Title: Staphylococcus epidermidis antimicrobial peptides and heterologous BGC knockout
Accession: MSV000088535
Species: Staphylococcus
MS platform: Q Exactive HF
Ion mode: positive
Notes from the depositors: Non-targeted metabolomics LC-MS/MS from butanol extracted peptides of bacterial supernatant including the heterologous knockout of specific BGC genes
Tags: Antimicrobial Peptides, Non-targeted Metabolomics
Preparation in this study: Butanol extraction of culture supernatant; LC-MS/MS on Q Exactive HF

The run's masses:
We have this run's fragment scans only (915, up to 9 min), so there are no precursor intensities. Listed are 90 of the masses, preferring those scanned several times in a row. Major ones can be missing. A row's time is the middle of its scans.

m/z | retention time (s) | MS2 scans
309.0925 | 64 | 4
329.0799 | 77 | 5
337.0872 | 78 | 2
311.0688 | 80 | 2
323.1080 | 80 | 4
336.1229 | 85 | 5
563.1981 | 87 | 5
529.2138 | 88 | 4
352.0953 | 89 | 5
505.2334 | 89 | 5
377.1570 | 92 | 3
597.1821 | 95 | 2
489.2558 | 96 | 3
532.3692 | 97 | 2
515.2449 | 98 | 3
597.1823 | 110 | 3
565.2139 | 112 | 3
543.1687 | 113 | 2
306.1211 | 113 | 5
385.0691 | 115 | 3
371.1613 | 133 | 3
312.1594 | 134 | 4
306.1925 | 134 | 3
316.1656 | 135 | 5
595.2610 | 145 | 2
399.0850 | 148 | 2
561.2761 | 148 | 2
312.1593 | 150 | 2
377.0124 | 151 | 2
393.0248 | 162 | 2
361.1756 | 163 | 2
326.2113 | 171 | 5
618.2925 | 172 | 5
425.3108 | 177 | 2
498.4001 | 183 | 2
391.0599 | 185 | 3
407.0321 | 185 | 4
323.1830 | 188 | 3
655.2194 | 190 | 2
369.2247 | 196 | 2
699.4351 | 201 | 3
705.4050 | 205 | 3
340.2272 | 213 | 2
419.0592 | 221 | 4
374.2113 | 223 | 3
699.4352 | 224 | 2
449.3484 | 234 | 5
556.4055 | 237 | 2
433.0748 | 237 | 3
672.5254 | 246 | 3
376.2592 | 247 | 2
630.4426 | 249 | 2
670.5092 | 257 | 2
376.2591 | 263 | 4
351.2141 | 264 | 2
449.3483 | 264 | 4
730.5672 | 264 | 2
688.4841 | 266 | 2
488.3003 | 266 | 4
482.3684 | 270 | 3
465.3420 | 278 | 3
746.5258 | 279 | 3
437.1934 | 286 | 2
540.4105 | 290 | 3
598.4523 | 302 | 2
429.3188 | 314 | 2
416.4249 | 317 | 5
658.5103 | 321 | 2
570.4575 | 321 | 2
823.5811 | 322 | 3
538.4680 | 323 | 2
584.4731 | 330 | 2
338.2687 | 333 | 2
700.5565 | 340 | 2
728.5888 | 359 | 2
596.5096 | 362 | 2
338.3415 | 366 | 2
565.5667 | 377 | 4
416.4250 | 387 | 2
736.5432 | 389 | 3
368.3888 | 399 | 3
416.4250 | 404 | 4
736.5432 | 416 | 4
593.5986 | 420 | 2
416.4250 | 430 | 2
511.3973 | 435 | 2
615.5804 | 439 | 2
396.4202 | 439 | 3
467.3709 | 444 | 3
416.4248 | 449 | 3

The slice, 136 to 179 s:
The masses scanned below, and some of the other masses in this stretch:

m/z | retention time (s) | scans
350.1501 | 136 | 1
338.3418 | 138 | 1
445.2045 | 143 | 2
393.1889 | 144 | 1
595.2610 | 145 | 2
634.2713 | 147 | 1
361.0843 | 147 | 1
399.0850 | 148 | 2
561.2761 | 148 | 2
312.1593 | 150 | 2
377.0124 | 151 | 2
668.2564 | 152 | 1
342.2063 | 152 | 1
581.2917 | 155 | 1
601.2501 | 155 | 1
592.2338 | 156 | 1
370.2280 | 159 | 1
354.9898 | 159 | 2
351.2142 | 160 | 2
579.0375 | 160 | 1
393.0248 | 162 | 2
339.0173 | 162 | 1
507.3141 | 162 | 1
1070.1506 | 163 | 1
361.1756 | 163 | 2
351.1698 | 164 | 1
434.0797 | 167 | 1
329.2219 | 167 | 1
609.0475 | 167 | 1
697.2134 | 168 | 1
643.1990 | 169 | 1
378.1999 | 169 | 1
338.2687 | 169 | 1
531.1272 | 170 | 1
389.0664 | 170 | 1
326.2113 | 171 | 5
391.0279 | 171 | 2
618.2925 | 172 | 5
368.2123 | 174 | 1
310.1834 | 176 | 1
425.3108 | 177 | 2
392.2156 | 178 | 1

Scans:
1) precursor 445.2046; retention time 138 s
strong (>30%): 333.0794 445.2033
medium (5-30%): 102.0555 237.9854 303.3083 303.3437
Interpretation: [M+Na]+ of C19H34O10; a weak lead is 1-Octen-3-yl primeveroside, C=CC(CCCCC)OC1OC(COC2OCC(O)C(O)C2O)C(O)C(O)C1O or something close to it. Estimated probability 0.56.
Ranked candidates for C19H34O10 [M+Na]+:
1-Octen-3-yl primeveroside, C=CC(CCCCC)OC1OC(COC2OCC(O)C(O)C2O)C(O)C(O)C1O 29%
none of these 71%

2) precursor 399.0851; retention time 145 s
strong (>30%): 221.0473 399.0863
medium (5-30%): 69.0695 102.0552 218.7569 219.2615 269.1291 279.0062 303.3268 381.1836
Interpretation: Tentative composition C16H22Cl2N2NaO4+. A better scan would help confirm this. Estimated probability 0.70.

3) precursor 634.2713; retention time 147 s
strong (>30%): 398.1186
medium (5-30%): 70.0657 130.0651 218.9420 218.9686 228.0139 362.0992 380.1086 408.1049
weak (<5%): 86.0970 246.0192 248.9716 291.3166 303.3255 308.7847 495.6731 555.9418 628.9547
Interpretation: Low-mass fragments fit 130.0651 C9H8N+, 70.0657 C4H8N+. Formula: undetermined. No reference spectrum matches.

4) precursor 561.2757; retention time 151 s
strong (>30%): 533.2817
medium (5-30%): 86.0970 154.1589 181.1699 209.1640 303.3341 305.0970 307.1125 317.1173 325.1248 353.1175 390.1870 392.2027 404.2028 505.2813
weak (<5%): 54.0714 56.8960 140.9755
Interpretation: Precursor loses CO to 533.2817. Low-mass fragments fit 154.1589 C10H20N+, 86.0970 C5H12N+. Possible markers: 86.0970 (leucine or isoleucine immonium). Formula: undetermined. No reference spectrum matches.

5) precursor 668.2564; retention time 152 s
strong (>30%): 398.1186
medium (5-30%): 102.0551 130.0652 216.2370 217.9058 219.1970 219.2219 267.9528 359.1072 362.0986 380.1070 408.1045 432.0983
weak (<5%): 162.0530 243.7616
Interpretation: Low-mass fragments fit 130.0652 C9H8N+, 102.0551 C4H8NO2+. Formula: undetermined. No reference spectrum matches.

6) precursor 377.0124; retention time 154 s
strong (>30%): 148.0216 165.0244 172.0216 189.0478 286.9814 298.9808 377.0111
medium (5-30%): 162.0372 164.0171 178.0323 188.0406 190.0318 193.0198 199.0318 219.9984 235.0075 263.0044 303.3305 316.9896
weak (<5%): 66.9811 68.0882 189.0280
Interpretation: Fragment formulas: 298.9808 C12H9Cl2N2OS+, 286.9814 C11H9Cl2N2OS+, 219.9984 C11H7ClNS+, 172.0216 C10H6NS+, 164.0171 C8H6NOS+, 148.0216 C8H6NS+. Tentative composition C14H15Cl2N2O4S+. Estimated probability 0.67.

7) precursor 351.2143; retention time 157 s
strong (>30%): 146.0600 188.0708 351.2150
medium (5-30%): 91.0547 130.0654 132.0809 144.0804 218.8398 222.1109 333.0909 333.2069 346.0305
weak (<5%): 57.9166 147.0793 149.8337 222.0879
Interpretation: Low-mass fragments fit 146.0600 C9H8NO+, 132.0809 C9H10N+, 130.0654 C9H8N+, 91.0547 C7H7+. Possible markers: 130.0654 (indole methylene). Formula: undetermined. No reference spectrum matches.

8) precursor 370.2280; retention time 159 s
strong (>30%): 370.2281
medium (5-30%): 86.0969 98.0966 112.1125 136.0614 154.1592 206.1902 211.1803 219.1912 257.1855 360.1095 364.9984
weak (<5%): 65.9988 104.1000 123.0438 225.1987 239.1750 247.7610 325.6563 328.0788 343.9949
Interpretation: Low-mass fragments fit 154.1592 C10H20N+, 112.1125 C7H14N+, 98.0966 C6H12N+, 86.0969 C5H12N+. Possible markers: 86.0969 (leucine or isoleucine immonium). Formula: undetermined. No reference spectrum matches.

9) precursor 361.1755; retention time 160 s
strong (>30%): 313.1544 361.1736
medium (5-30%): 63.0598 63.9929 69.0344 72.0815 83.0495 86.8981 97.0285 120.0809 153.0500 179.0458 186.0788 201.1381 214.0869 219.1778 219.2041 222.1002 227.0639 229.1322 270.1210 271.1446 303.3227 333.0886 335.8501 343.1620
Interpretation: Low-mass fragments fit 120.0809 C8H10N+, 97.0285 C5H5O2+, 83.0495 C5H7O+. Possible markers: 120.0809 (phenylalanine immonium). Formula: undetermined. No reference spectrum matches.

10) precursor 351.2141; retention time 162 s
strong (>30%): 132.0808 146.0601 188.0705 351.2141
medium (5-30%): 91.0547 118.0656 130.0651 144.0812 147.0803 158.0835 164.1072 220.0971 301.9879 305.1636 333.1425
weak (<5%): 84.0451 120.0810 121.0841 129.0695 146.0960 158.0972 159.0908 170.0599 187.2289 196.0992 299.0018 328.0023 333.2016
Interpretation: Low-mass fragments fit 146.0601 C9H8NO+, 144.0812 C10H10N+, 132.0808 C9H10N+, 118.0656 C8H8N+, 91.0547 C7H7+. Formula: undetermined. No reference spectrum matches.

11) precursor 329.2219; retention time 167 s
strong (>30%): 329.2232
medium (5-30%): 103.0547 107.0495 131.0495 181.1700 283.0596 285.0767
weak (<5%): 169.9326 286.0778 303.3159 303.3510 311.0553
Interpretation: C20H29N2O2+; most likely C20H28N2O2 as [M+H]+. No structure assigned. A better scan would help confirm this. Estimated probability 0.72.

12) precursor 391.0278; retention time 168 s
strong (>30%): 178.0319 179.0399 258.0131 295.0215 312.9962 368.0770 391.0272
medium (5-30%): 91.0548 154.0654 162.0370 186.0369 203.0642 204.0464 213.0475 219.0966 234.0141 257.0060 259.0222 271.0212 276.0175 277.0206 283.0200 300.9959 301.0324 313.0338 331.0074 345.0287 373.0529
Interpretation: Precursor loses C2H4O2 to 331.0074. Low-mass fragments fit 91.0548 C7H7+. Formula: undetermined. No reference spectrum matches.

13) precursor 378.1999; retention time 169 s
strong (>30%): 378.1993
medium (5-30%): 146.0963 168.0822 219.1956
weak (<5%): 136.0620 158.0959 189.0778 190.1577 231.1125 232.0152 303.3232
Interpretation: Low-mass fragments fit 146.0963 C10H12N+, 136.0620 C5H6N5+. Possible markers: 136.0620 (protonated adenine). Formula: undetermined. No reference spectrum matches.

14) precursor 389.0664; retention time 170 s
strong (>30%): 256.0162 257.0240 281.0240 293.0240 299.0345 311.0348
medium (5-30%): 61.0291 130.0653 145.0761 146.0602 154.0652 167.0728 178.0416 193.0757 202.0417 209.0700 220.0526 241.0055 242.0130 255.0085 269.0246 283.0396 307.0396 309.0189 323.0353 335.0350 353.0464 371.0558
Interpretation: Precursor loses H2O to 371.0558, 3 H2O to 335.0350, C5H8O4 to 257.0240. Fragments: 293.0240 C14H11Cl2N2O+, 281.0240 C13H11Cl2N2O+, 256.0162 C14H7ClNO2+. C16H19Cl2N2O5+; most likely C16H18Cl2N2O5 as [M+H]+. No structure assigned. Estimated probability 0.84.

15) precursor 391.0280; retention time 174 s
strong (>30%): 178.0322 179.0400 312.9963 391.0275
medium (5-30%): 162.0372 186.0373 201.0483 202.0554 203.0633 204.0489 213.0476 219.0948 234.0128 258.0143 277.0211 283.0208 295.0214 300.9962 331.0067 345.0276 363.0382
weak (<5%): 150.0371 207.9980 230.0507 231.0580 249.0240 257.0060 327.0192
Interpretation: Precursor loses C2H4O2 to 331.0067. Candidate ion formulas, none certain: C15H17Cl2N2O4S+ 0.11. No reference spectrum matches.

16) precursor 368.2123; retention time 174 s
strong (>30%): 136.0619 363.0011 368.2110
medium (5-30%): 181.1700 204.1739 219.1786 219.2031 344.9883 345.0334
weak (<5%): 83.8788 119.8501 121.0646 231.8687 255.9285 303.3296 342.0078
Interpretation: Low-mass fragments fit 136.0619 C5H6N5+, 121.0646 C8H9O+. Possible markers: 136.0619 (protonated adenine). Formula: undetermined. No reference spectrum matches.

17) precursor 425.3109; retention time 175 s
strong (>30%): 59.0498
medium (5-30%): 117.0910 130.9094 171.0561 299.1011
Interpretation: Fragments: 117.0910 C6H13O2+, 59.0498 C3H7O+. Likely PPG (7), CC(O)COC(C)COC(C)COC(C)COC(C)COC(C)COC(C)CO (C21H44O8, [M+H]+). Estimated probability 0.85. Class: Organooxygen compounds.
Ranked candidates for C21H44O8 [M+H]+:
PPG (7), CC(O)COC(C)COC(C)COC(C)COC(C)COC(C)COC(C)CO 85%
CC(O)COCC(C)OCC(C)OCC(C)OCC(C)OCC(C)OCC(C)O 4%
none of these 11%

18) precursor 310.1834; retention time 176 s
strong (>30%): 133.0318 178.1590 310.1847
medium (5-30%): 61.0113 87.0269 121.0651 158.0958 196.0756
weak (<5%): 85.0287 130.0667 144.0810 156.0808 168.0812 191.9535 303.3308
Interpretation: Candidate ion formulas, none certain: C17H28NO2S+ 0.74. If right, neutral C17H27NO2S, [M+H]+. Under C17H28NO2S+: assigned ions: 178.1590 C12H20N+, 133.0318 C5H9O2S+, 87.0269 C4H7S+, 61.0113 C2H5S+. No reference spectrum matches.

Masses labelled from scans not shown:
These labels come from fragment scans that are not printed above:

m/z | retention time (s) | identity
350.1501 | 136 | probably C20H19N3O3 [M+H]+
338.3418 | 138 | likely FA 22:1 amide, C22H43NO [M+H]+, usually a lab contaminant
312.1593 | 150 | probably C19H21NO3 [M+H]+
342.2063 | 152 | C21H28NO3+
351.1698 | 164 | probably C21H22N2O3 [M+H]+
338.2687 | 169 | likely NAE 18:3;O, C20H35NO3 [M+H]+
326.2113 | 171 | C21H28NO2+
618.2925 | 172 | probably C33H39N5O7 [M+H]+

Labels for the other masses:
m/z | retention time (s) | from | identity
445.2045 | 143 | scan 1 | tentatively 1-Octen-3-yl primeveroside or an isomer, C19H34O10 [M+Na]+
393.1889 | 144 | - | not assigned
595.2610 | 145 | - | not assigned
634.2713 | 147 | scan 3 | not assigned
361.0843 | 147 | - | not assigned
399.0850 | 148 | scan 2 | tentatively C16H22Cl2N2NaO4+
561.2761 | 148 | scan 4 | not assigned
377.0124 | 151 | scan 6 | tentatively C14H15Cl2N2O4S+
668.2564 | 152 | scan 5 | not assigned
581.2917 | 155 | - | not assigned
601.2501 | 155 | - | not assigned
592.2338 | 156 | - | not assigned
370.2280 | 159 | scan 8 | not assigned
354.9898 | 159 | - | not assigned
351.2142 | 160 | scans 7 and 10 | not assigned
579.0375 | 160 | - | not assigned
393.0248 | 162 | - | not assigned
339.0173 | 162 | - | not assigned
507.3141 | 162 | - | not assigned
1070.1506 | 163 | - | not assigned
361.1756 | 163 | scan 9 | not assigned
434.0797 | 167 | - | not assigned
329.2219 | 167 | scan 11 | probably C20H28N2O2 [M+H]+
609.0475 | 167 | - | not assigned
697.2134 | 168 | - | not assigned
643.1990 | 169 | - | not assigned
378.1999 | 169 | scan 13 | not assigned
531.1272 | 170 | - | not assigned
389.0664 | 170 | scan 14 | probably C16H18Cl2N2O5 [M+H]+
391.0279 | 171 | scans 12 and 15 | not assigned
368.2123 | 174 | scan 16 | not assigned
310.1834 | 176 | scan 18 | not assigned
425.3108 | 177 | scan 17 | likely PPG (7), C21H44O8 [M+H]+, usually a lab contaminant
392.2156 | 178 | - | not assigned